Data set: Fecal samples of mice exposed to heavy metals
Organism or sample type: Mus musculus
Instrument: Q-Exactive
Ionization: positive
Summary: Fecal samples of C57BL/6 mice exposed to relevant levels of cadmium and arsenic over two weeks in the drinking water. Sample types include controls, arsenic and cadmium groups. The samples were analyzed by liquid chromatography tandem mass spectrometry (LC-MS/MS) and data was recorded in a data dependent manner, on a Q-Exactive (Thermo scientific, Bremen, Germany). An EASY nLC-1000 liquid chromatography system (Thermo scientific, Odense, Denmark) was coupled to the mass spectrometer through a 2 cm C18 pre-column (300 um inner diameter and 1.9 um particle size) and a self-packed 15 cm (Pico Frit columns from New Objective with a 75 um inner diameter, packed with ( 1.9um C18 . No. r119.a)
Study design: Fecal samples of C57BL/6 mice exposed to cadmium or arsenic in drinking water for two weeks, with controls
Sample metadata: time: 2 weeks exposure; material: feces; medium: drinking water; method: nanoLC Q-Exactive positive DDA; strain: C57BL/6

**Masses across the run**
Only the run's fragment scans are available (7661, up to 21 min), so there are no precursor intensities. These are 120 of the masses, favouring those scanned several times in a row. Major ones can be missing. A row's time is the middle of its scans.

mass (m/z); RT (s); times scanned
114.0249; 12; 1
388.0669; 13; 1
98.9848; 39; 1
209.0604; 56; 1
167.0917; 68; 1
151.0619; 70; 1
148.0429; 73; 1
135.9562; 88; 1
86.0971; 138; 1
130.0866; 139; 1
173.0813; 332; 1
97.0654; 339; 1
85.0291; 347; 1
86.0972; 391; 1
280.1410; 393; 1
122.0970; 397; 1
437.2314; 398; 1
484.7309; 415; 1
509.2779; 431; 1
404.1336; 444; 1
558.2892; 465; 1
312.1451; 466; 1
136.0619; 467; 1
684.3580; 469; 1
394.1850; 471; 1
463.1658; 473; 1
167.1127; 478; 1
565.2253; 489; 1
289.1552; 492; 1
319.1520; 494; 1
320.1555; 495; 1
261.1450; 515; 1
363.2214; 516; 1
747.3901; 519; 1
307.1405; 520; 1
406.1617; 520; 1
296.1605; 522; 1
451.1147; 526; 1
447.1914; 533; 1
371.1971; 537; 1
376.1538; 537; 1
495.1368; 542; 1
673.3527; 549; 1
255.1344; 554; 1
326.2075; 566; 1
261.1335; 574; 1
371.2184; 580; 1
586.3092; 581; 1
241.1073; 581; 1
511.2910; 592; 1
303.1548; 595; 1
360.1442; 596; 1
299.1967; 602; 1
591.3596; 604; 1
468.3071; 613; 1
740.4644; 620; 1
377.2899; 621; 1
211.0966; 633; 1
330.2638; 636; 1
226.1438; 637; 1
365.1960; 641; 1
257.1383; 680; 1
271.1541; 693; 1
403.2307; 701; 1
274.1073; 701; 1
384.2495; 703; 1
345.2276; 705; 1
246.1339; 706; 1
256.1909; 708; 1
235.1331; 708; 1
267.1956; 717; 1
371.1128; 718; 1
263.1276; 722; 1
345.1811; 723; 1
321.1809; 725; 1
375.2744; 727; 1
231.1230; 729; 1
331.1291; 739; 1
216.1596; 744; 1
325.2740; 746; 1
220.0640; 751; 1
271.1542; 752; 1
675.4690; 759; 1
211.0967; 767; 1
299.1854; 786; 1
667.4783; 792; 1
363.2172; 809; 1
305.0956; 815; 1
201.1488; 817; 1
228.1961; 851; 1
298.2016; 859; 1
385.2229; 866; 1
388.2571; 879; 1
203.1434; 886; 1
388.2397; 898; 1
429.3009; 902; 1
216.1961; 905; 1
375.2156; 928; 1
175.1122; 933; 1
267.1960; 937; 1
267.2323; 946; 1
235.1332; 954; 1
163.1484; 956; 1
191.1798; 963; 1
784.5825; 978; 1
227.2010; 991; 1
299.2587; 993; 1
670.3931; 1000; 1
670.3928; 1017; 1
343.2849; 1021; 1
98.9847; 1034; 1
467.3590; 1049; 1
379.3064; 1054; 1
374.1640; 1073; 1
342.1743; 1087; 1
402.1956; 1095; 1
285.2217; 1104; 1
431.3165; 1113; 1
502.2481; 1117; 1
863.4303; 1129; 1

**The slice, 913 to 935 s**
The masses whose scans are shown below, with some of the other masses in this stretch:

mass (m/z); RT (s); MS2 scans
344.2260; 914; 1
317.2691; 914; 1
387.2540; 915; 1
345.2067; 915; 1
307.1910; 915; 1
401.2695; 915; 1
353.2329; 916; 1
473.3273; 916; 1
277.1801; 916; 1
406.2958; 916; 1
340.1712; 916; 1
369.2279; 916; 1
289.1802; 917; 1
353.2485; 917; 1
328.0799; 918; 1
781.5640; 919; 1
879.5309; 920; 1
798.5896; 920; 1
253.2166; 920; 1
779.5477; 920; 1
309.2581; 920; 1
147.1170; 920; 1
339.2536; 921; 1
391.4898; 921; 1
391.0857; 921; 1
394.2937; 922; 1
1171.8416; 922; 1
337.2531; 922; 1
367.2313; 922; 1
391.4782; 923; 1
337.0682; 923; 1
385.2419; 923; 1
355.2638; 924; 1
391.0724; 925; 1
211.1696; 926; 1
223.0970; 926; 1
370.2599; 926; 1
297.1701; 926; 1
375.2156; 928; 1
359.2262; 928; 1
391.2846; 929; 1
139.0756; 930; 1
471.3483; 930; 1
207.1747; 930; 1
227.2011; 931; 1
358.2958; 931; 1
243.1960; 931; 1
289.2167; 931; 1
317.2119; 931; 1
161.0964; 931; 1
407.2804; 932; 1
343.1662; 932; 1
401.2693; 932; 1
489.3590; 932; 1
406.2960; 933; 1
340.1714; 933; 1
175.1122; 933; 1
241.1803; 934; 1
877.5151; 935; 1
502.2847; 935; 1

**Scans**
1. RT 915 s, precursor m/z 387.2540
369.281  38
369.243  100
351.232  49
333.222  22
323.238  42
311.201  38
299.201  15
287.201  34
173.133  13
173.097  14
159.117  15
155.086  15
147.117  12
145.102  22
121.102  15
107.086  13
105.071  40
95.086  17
Composition C24H35O4+; not identified further. Confidence 1.00.
Peaks: 369.243: C24H33O3+ (loss of H2O); 351.232: C24H31O2+ (loss of 2 H2O); 333.222: C24H29O+ (loss of 3 H2O); 323.238: C23H31O+ (loss of CH2O2 + H2O); 311.201: C21H27O2+ (loss of C3H8O2); 299.201: C20H27O2+ (loss of C4H8O2); 287.201: C19H27O2+; 173.133: C13H17+; 173.097: C12H13O+; 159.117: C12H15+; 155.086: C12H11+; 147.117: C11H15+; 145.102: C11H13+; 121.102: C9H13+; 107.086: C8H11+; 105.071: C8H9+; 95.086: C7H11+

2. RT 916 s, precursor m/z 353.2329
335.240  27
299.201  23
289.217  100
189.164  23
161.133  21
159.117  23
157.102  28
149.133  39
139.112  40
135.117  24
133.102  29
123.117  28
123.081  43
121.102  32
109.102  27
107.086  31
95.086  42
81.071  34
C20H33O5+; most likely C20H32O5 as [M+H]+. No structure assigned. Confidence 0.90.
Peaks: 299.201: C20H27O2+ (loss of 3 H2O); 289.217: C19H29O2+ (loss of CH2O2 + H2O); 189.164: C14H21+; 161.133: C12H17+; 159.117: C12H15+; 157.102: C12H13+; 149.133: C11H17+; 139.112: C9H15O+; 135.117: C10H15+; 133.102: C10H13+; 123.117: C9H15+; 123.081: C8H11O+; 121.102: C9H13+; 109.102: C8H13+; 107.086: C8H11+; 95.086: C7H11+; 81.071: C6H9+

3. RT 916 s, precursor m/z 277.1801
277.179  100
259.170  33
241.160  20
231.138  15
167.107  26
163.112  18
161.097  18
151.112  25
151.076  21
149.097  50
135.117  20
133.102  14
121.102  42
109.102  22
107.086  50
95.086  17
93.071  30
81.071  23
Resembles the [M+H]+ spectrum of Nootkatone (C=C(C)C1CCC2=CC(=O)CC(C)C2(C)C1, m/z 219.1743); the precursor differs by +C2H2O2. That gives C17H24O3 ([M+H]+). The link is tentative.
Peaks: 277.179: C17H25O3+ (precursor); 259.170: C17H23O2+ (loss of H2O); 231.138: C15H19O2+ (loss of C2H6O); 167.107: C10H15O2+; 163.112: C11H15O+; 151.112: C10H15O+; 151.076: C9H11O2+; 149.097: C10H13O+; 135.117: C10H15+; 133.102: C10H13+; 121.102: C9H13+; 109.102: C8H13+; 107.086: C8H11+; 95.086: C7H11+; 93.071: C7H9+; 81.071: C6H9+

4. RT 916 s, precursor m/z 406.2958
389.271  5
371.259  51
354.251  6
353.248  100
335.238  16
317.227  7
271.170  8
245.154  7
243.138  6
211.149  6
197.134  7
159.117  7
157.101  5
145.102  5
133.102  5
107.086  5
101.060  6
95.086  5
Composition C24H40NO4+; not identified further. Confidence 1.00.
Peaks: 389.271: C24H37O4+ (loss of NH3); 371.259: C24H35O3+ (loss of H2O + NH3); 353.248: C24H33O2+ (loss of 2 H2O + NH3); 335.238: C24H31O+; 317.227: C24H29+; 245.154: C16H21O2+; 211.149: C16H19+; 197.134: C15H17+; 159.117: C12H15+; 157.101: C12H13+; 145.102: C11H13+; 133.102: C10H13+; 107.086: C8H11+; 101.060: C5H9O2+; 95.086: C7H11+

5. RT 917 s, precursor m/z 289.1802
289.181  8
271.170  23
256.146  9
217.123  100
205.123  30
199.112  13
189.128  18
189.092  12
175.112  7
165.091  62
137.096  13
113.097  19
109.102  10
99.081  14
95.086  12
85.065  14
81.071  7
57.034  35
Composition C18H25O3+; not identified further. Confidence 0.99.
Peaks: 289.181: C18H25O3+ (precursor); 271.170: C18H23O2+ (loss of H2O); 217.123: C14H17O2+ (loss of C4H8O); 205.123: C13H17O2+ (loss of C5H8O); 199.112: C14H15O+ (loss of C4H10O2); 189.128: C13H17O+; 189.092: C12H13O2+; 175.112: C12H15O+; 165.091: C10H13O2+; 137.096: C9H13O+; 113.097: C7H13O+; 109.102: C8H13+; 99.081: C6H11O+; 95.086: C7H11+; 85.065: C5H9O+; 81.071: C6H9+; 57.034: C3H5O+

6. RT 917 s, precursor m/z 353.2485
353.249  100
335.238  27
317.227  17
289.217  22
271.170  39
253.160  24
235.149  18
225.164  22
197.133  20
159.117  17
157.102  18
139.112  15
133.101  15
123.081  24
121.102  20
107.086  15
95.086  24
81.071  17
Composition C24H33O2+; not identified further. Confidence 1.00.
Peaks: 353.249: C24H33O2+ (precursor); 335.238: C24H31O+ (loss of H2O); 317.227: C24H29+ (loss of 2 H2O); 289.217: C19H29O2+ (loss of C5H4); 271.170: C18H23O2+ (loss of C6H10); 253.160: C18H21O+; 235.149: C18H19+; 225.164: C17H21+; 197.133: C15H17+; 159.117: C12H15+; 157.102: C12H13+; 139.112: C9H15O+; 133.101: C10H13+; 123.081: C8H11O+; 121.102: C9H13+; 107.086: C8H11+; 95.086: C7H11+; 81.071: C6H9+

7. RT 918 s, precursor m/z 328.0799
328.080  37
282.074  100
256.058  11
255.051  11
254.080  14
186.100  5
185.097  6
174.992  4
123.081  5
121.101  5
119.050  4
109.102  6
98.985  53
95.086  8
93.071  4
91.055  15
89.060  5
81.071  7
C15H12F3NO4, seen as [M+H]+; assigned to Fluazifop, CC(Oc1ccc(Oc2ccc(C(F)(F)F)cn2)cc1)C(=O)O. Confidence 1.00.
Chance of each structure for C15H12F3NO4 [M+H]+: 1.00 Fluazifop, CC(Oc1ccc(Oc2ccc(C(F)(F)F)cn2)cc1)C(=O)O; 0.00 other
Peaks: 328.080: C15H13F3NO4+ (precursor); 282.074: C14H11F3NO2+ (loss of CH2O2); 254.080: C13H11F3NO+ (loss of C2H2O3); 185.097: C13H13O+; 123.081: C8H11O+; 121.101: C9H13+; 119.050: C8H7O+; 95.086: C7H11+; 81.071: C6H9+

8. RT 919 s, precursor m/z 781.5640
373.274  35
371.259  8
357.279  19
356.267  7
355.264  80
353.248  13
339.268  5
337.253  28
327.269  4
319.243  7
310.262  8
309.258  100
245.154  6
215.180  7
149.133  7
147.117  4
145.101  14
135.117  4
Composition C48H77O8+; not identified further. Confidence 1.00.
Peaks: 373.274: C24H37O3+; 371.259: C24H35O3+; 357.279: C24H37O2+; 355.264: C24H35O2+; 353.248: C24H33O2+; 339.268: C24H35O+; 337.253: C24H33O+; 327.269: C23H35O+; 319.243: C24H31+; 309.258: C23H33+; 245.154: C16H21O2+; 215.180: C16H23+; 149.133: C11H17+; 145.101: C11H13+; 135.117: C10H15+

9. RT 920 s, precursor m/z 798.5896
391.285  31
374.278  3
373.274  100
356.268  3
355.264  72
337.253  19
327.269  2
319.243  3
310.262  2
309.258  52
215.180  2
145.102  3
Likely 12-Ketolithocholic acid, CC(CCC(=O)O)C1CCC2C3CCC4CC(O)CCC4(C)C3CC(=O)C12C or a close isomer (C24H38O4, [2M+NH4]+). Confidence 0.77. Class: Steroids and steroid derivatives. This ion alone may not settle the call.
Peaks: 391.285: C24H39O4+; 373.274: C24H37O3+; 355.264: C24H35O2+; 337.253: C24H33O+; 309.258: C23H33+

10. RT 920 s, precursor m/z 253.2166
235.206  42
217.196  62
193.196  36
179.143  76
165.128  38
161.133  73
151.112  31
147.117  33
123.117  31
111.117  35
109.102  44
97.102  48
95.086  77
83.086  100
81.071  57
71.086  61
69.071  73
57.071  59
Composition C16H29O2+; not identified further. Confidence 1.00.
Peaks: 235.206: C16H27O+ (loss of H2O); 217.196: C16H25+ (loss of 2 H2O); 193.196: C14H25+ (loss of C2H4O2); 179.143: C12H19O+ (loss of C4H10O); 165.128: C11H17O+ (loss of C5H12O); 151.112: C10H15O+; 123.117: C9H15+; 111.117: C8H15+; 109.102: C8H13+; 97.102: C7H13+; 95.086: C7H11+; 83.086: C6H11+; 81.071: C6H9+; 71.086: C5H11+; 69.071: C5H9+; 57.071: C4H9+

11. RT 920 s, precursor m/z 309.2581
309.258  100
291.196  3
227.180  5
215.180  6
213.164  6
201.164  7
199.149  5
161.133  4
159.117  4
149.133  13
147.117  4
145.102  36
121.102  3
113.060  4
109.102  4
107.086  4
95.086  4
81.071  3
Composition C23H33+; not identified further. Possibly formed in the source. Confidence 0.96.
Peaks: 309.258: C23H33+ (precursor); 227.180: C17H23+ (loss of C6H10); 215.180: C16H23+ (loss of C7H10); 213.164: C16H21+ (loss of C7H12); 201.164: C15H21+; 199.149: C15H19+; 161.133: C12H17+; 159.117: C12H15+; 149.133: C11H17+; 147.117: C11H15+; 145.102: C11H13+; 121.102: C9H13+; 109.102: C8H13+; 107.086: C8H11+; 95.086: C7H11+; 81.071: C6H9+

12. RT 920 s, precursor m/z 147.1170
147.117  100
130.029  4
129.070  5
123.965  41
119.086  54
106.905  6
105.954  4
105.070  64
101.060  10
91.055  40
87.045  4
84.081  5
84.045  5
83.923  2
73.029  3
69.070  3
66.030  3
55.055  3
Composition C11H15+; not identified further. Confidence 1.00.
Peaks: 147.117: C11H15+ (precursor); 119.086: C9H11+ (loss of C2H4); 105.070: C8H9+ (loss of C3H6); 91.055: C7H7+ (loss of C4H8); 69.070: C5H9+ (loss of C6H6); 55.055: C4H7+ (loss of C7H8)

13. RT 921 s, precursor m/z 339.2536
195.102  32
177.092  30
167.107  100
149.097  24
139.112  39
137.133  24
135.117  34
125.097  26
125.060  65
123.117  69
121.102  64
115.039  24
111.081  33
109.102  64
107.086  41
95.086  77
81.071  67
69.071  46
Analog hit: FA 18:1;O2 | [M+H-H2O]+ | delta +42.0106 | +C2H2O. Ion formula C20H35O4+. The scaffold is a hypothesis.
Peaks: 177.092: C11H13O2+; 167.107: C10H15O2+; 149.097: C10H13O+; 139.112: C9H15O+; 137.133: C10H17+; 135.117: C10H15+; 125.097: C8H13O+; 125.060: C7H9O2+; 123.117: C9H15+; 121.102: C9H13+; 111.081: C7H11O+; 109.102: C8H13+; 107.086: C8H11+; 95.086: C7H11+; 81.071: C6H9+; 69.071: C5H9+

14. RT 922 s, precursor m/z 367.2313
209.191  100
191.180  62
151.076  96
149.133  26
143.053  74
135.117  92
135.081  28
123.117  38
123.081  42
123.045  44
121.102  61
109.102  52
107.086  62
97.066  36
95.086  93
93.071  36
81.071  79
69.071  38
Fragments with one fitting formula: 149.133 C11H17+, 135.117 C10H15+, 135.081 C9H11O+, 123.117 C9H15+, 123.081 C8H11O+, 123.045 C7H7O2+, 121.102 C9H13+, 109.102 C8H13+, 107.086 C8H11+, 97.066 C6H9O+, 95.086 C7H11+, 93.071 C7H9+, 81.071 C6H9+, 69.071 C5H9+. Formula candidates: C21H35O3S+, score 0.48; C17H35O8+, score 0.13. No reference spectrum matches.

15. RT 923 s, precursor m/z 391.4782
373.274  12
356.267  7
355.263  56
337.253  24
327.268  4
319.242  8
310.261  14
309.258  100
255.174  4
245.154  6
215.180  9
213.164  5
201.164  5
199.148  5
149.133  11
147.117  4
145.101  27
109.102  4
Fragments with one fitting formula: 149.133 C11H17+, 145.101 C11H13+. No confident formula. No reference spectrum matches.

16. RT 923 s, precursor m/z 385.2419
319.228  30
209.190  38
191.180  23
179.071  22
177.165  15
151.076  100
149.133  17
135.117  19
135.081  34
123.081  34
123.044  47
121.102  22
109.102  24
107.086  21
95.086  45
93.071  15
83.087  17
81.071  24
Fragments with one fitting formula: 149.133 C11H17+, 135.117 C10H15+, 121.102 C9H13+, 109.102 C8H13+, 107.086 C8H11+, 95.086 C7H11+, 93.071 C7H9+, 83.087 C6H11+, 81.071 C6H9+. Formula candidates: C21H37O4S+, score 0.41. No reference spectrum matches.

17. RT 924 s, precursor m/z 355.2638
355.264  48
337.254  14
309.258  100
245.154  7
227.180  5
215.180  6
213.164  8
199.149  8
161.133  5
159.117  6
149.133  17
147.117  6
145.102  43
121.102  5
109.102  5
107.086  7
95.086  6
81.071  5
Composition C24H35O2+; not identified further. Confidence 1.00.
Peaks: 355.264: C24H35O2+ (precursor); 337.254: C24H33O+ (loss of H2O); 309.258: C23H33+ (loss of CH2O2); 245.154: C16H21O2+; 227.180: C17H23+; 215.180: C16H23+; 213.164: C16H21+; 199.149: C15H19+; 161.133: C12H17+; 159.117: C12H15+; 149.133: C11H17+; 147.117: C11H15+; 145.102: C11H13+; 121.102: C9H13+; 109.102: C8H13+; 107.086: C8H11+; 95.086: C7H11+; 81.071: C6H9+

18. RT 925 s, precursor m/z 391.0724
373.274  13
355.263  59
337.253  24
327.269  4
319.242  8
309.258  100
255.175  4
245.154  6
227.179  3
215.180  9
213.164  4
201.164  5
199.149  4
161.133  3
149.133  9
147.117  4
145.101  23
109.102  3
Fragments with one fitting formula: 149.133 C11H17+, 145.101 C11H13+. No confident formula. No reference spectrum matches.

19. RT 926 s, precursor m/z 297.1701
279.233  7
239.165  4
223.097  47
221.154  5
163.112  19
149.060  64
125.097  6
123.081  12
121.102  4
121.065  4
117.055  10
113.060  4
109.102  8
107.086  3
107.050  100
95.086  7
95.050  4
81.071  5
Composition C16H25O5+; not identified further. Confidence 0.98.
Peaks: 239.165: C14H23O3+ (loss of C2H2O2); 223.097: C12H15O4+ (loss of C4H10O); 221.154: C14H21O2+ (loss of C2H4O3); 163.112: C11H15O+; 149.060: C9H9O2+; 125.097: C8H13O+; 123.081: C8H11O+; 121.102: C9H13+; 117.055: C5H9O3+; 109.102: C8H13+; 107.050: C7H7O+; 95.086: C7H11+; 81.071: C6H9+

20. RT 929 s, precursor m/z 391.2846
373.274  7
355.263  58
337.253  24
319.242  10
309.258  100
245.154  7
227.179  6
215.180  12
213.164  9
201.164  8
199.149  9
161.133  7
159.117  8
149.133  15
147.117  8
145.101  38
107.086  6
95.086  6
Putatively 12-Ketolithocholic acid (C24H38O4, [M+H]+): C1CC2(C)C(CCC3C2CC(=O)C2(C)C(C(C)CCC(=O)O)CCC32)CC1O.
Peaks: 373.274: C24H37O3+ (loss of H2O); 355.263: C24H35O2+ (loss of 2 H2O); 337.253: C24H33O+ (loss of 3 H2O); 319.242: C24H31+; 309.258: C23H33+; 245.154: C16H21O2+; 227.179: C17H23+; 215.180: C16H23+; 213.164: C16H21+; 201.164: C15H21+; 199.149: C15H19+; 161.133: C12H17+; 159.117: C12H15+; 149.133: C11H17+; 147.117: C11H15+; 145.101: C11H13+; 107.086: C8H11+; 95.086: C7H11+

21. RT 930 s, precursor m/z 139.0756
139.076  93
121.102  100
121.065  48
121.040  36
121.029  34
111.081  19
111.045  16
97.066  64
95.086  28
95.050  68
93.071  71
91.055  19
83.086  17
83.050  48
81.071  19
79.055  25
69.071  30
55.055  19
C8H11O2+; most likely C8H10O2 as [M+H]+. No structure assigned. Confidence 0.96.
Peaks: 139.076: C8H11O2+ (precursor); 121.065: C8H9O+ (loss of H2O); 111.081: C7H11O+ (loss of CO); 111.045: C6H7O2+ (loss of C2H4); 97.066: C6H9O+ (loss of C2H2O); 95.086: C7H11+ (loss of CO2); 95.050: C6H7O+ (loss of C2H4O); 93.071: C7H9+ (loss of CH2O2); 91.055: C7H7+ (loss of CH4O2); 83.086: C6H11+ (loss of C2O2); 83.050: C5H7O+ (loss of C3H4O); 81.071: C6H9+ (loss of C2H2O2); 79.055: C6H7+ (loss of C2H4O2); 69.071: C5H9+ (loss of C3H2O2); 55.055: C4H7+ (loss of C4H4O2)

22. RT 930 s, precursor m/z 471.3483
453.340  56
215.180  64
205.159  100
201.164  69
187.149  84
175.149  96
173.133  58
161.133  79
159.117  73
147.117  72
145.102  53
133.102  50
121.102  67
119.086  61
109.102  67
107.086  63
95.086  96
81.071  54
Mass differences fit H2O to 453.340. Fragments with one fitting formula: 173.133 C13H17+, 161.133 C12H17+, 159.117 C12H15+, 147.117 C11H15+, 145.102 C11H13+, 133.102 C10H13+, 121.102 C9H13+, 119.086 C9H11+, 109.102 C8H13+, 107.086 C8H11+, 95.086 C7H11+, 81.071 C6H9+. No confident formula. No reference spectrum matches.

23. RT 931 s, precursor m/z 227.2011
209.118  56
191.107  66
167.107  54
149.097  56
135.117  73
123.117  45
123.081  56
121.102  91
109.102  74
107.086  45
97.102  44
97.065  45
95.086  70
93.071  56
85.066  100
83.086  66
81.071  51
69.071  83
C14H27O2+; most likely C14H26O2 as [M+H]+. No structure assigned. Confidence 0.96.
Peaks: 123.117: C9H15+; 123.081: C8H11O+; 121.102: C9H13+; 109.102: C8H13+; 107.086: C8H11+; 97.102: C7H13+; 97.065: C6H9O+; 95.086: C7H11+; 93.071: C7H9+; 85.066: C5H9O+; 83.086: C6H11+; 81.071: C6H9+; 69.071: C5H9+

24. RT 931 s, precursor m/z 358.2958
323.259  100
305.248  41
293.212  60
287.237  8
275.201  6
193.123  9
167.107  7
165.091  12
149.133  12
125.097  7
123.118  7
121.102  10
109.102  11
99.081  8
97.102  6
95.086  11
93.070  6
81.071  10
C20H40NO4+; most likely C20H36O4 as [M+NH4]+. No structure assigned. Confidence 0.89.
Peaks: 323.259: C20H35O3+ (loss of H2O + NH3); 305.248: C20H33O2+ (loss of 2 H2O + NH3); 287.237: C20H31O+; 193.123: C12H17O2+; 167.107: C10H15O2+; 165.091: C10H13O2+; 149.133: C11H17+; 125.097: C8H13O+; 123.118: C9H15+; 121.102: C9H13+; 109.102: C8H13+; 99.081: C6H11O+; 97.102: C7H13+; 95.086: C7H11+; 93.070: C7H9+; 81.071: C6H9+

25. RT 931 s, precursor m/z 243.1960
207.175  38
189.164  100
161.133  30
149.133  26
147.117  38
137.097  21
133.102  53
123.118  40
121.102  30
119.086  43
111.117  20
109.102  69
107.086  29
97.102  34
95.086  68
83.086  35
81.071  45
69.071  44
Composition C14H27O3+; not identified further. Confidence 1.00.
Peaks: 207.175: C14H23O+ (loss of 2 H2O); 189.164: C14H21+ (loss of 3 H2O); 161.133: C12H17+; 149.133: C11H17+; 147.117: C11H15+; 133.102: C10H13+; 123.118: C9H15+; 121.102: C9H13+; 119.086: C9H11+; 111.117: C8H15+; 109.102: C8H13+; 107.086: C8H11+; 97.102: C7H13+; 95.086: C7H11+; 83.086: C6H11+; 81.071: C6H9+; 69.071: C5H9+

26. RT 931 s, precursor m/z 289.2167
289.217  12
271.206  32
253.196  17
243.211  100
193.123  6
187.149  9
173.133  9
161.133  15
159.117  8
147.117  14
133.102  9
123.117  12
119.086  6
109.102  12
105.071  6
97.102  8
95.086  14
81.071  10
Composition C19H29O2+; not identified further. Confidence 1.00.
Peaks: 289.217: C19H29O2+ (precursor); 271.206: C19H27O+ (loss of H2O); 253.196: C19H25+ (loss of 2 H2O); 243.211: C18H27+ (loss of CH2O2); 193.123: C12H17O2+ (loss of C7H12); 187.149: C14H19+; 173.133: C13H17+; 161.133: C12H17+; 159.117: C12H15+; 147.117: C11H15+; 133.102: C10H13+; 123.117: C9H15+; 119.086: C9H11+; 109.102: C8H13+; 105.071: C8H9+; 97.102: C7H13+; 95.086: C7H11+; 81.071: C6H9+

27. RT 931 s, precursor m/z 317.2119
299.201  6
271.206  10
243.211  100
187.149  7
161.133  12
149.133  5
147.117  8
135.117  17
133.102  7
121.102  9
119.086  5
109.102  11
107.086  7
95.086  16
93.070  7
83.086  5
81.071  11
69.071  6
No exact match. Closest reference: Gibberellin A12, C=C1CC23CC1CCC2C1(C)CCCC(C)(C(=O)O)C1C3C(=O)O ([M+H-H2O]+ 315.1955), shifted by +2.0157 (+H2). Ion formula C20H29O3+. The link is tentative.
Peaks: 271.206: C19H27O+ (loss of CH2O2); 243.211: C18H27+ (loss of C2H2O3); 187.149: C14H19+; 161.133: C12H17+; 149.133: C11H17+; 147.117: C11H15+; 135.117: C10H15+; 133.102: C10H13+; 121.102: C9H13+; 119.086: C9H11+; 109.102: C8H13+; 107.086: C8H11+; 95.086: C7H11+; 93.070: C7H9+; 83.086: C6H11+; 81.071: C6H9+

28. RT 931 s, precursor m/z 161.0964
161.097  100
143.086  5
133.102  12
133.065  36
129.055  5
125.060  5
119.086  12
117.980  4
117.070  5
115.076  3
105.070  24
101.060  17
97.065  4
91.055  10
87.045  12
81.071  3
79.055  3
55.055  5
Composition C11H13O+; not identified further. Possibly formed in the source. Confidence 0.99.
Peaks: 161.097: C11H13O+ (precursor); 143.086: C11H11+ (loss of H2O); 133.102: C10H13+ (loss of CO); 133.065: C9H9O+ (loss of C2H4); 119.086: C9H11+ (loss of C2H2O); 117.070: C9H9+ (loss of C2H4O); 105.070: C8H9+ (loss of C3H4O); 97.065: C6H9O+ (loss of C5H4); 91.055: C7H7+ (loss of C4H6O); 81.071: C6H9+ (loss of C5H4O); 79.055: C6H7+ (loss of C5H6O); 55.055: C4H7+

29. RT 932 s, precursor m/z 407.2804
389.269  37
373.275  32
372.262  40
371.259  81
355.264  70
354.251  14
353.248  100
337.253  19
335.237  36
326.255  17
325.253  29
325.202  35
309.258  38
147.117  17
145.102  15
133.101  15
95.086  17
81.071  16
Composition C24H39O5+; not identified further. Confidence 0.99.
Peaks: 389.269: C24H37O4+ (loss of H2O); 371.259: C24H35O3+ (loss of 2 H2O); 353.248: C24H33O2+ (loss of 3 H2O); 335.237: C24H31O+; 325.253: C23H33O+; 325.202: C18H29O5+ (loss of C6H10); 309.258: C23H33+; 147.117: C11H15+; 145.102: C11H13+; 133.101: C10H13+; 95.086: C7H11+; 81.071: C6H9+

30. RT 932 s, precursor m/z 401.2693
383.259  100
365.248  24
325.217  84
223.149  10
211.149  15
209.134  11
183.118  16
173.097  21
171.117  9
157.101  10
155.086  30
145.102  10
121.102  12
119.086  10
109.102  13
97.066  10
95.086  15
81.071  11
Composition C25H37O4+; not identified further. Confidence 0.99.
Peaks: 383.259: C25H35O3+ (loss of H2O); 365.248: C25H33O2+ (loss of 2 H2O); 325.217: C22H29O2+ (loss of C3H8O2); 223.149: C17H19+; 211.149: C16H19+; 209.134: C16H17+; 183.118: C14H15+; 173.097: C12H13O+; 171.117: C13H15+; 157.101: C12H13+; 155.086: C12H11+; 145.102: C11H13+; 121.102: C9H13+; 119.086: C9H11+; 109.102: C8H13+; 97.066: C6H9O+; 95.086: C7H11+; 81.071: C6H9+

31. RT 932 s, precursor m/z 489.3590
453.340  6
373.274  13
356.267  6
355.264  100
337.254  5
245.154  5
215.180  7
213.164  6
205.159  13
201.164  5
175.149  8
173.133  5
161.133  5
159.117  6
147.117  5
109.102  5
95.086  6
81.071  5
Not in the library, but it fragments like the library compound (C#CCCCCOC(=O)CCC(C)C1CCC2C3C(O)CC4CC(O)CCC4(C)C3CC(=O)C12C) offset by +2.0157 = +H2. Likely C30H48O5, observed as [M+H]+. Treat the relationship as a lead only.
Peaks: 453.340: C30H45O3+ (loss of 2 H2O); 373.274: C24H37O3+; 355.264: C24H35O2+; 245.154: C16H21O2+; 215.180: C16H23+; 213.164: C16H21+; 201.164: C15H21+; 175.149: C13H19+; 173.133: C13H17+; 161.133: C12H17+; 159.117: C12H15+; 147.117: C11H15+; 109.102: C8H13+; 81.071: C6H9+

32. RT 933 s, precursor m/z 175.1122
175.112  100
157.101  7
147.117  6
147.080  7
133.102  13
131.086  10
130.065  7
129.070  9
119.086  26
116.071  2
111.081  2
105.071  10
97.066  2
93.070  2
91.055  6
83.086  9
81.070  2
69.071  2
Composition C12H15O+; not identified further. Confidence 1.00.
Peaks: 175.112: C12H15O+ (precursor); 157.101: C12H13+ (loss of H2O); 147.117: C11H15+ (loss of CO); 147.080: C10H11O+ (loss of C2H4); 133.102: C10H13+ (loss of C2H2O); 131.086: C10H11+ (loss of C2H4O); 129.070: C10H9+ (loss of C2H6O); 119.086: C9H11+ (loss of C3H4O); 111.081: C7H11O+ (loss of C5H4); 105.071: C8H9+ (loss of C4H6O); 97.066: C6H9O+ (loss of C6H6); 93.070: C7H9+ (loss of C5H6O); 91.055: C7H7+ (loss of C5H8O); 83.086: C6H11+ (loss of C6H4O); 81.070: C6H9+ (loss of C6H6O); 69.071: C5H9+

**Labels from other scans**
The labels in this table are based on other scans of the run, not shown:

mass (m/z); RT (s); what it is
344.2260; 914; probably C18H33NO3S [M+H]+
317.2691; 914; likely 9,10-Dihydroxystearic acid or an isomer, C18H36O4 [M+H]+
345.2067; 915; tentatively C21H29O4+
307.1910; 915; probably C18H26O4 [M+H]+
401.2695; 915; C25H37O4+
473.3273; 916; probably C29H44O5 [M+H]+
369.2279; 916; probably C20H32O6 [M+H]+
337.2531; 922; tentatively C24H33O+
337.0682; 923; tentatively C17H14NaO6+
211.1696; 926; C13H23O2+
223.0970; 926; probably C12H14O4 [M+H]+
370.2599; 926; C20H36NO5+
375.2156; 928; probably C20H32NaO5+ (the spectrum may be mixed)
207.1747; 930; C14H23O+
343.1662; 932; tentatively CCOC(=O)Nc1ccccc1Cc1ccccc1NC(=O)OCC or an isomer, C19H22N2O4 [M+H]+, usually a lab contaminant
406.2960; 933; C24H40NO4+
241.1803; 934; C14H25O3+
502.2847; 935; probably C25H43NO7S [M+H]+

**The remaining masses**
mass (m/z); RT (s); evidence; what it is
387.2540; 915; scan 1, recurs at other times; C24H35O4+ (perhaps background, or a peak's tail)
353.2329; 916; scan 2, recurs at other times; probably C20H32O5 [M+H]+ (perhaps background, or a peak's tail)
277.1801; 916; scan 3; probably C17H24O3 [M+H]+
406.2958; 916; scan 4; C24H40NO4+
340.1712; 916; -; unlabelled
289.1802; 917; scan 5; C18H25O3+
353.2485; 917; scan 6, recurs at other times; C24H33O2+ (perhaps background, or a peak's tail)
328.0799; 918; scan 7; Fluazifop, C15H12F3NO4 [M+H]+
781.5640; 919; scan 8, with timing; probably [2M+H]+ of the molecule that gives 798.5896 (likely 12-Ketolithocholic acid or an isomer)
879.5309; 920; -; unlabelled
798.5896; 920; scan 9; likely 12-Ketolithocholic acid or an isomer, C24H38O4 [2M+NH4]+
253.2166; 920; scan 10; C16H29O2+
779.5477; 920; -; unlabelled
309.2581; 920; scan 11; probably C23H33+
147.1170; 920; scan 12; C11H15+
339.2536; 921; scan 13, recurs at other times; C20H35O4+ (perhaps background, or a peak's tail)
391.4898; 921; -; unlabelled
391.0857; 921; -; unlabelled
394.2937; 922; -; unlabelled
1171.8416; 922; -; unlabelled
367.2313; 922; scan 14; unlabelled
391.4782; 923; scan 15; unlabelled
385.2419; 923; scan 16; unlabelled
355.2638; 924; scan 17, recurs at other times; C24H35O2+ (perhaps background, or a peak's tail)
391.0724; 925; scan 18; unlabelled
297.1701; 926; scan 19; C16H25O5+
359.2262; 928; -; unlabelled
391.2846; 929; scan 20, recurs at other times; putatively 12-Ketolithocholic acid, C24H38O4 [M+H]+ (perhaps background, or a peak's tail)
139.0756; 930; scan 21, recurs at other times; probably C8H10O2 [M+H]+ (perhaps background, or a peak's tail)
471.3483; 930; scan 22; unlabelled
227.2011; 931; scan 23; probably C14H26O2 [M+H]+
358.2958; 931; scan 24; probably C20H36O4 [M+NH4]+
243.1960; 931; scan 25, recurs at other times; C14H27O3+ (perhaps background, or a peak's tail)
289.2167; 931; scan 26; C19H29O2+
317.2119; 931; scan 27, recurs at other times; C20H29O3+ (perhaps background, or a peak's tail)
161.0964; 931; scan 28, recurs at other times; C11H13O+ (perhaps background, or a peak's tail)
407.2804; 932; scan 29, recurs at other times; C24H39O5+ (perhaps background, or a peak's tail)
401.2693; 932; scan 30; C25H37O4+
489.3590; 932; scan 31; probably C30H48O5 [M+H]+
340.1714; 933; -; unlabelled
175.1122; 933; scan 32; C12H15O+
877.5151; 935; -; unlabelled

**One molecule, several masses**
- At 920 s, 2 masses probably come from one molecule, likely 12-Ketolithocholic acid or an isomer (C24H38O4): 798.5896 [2M+NH4]+ and 781.5640 [2M+H]+.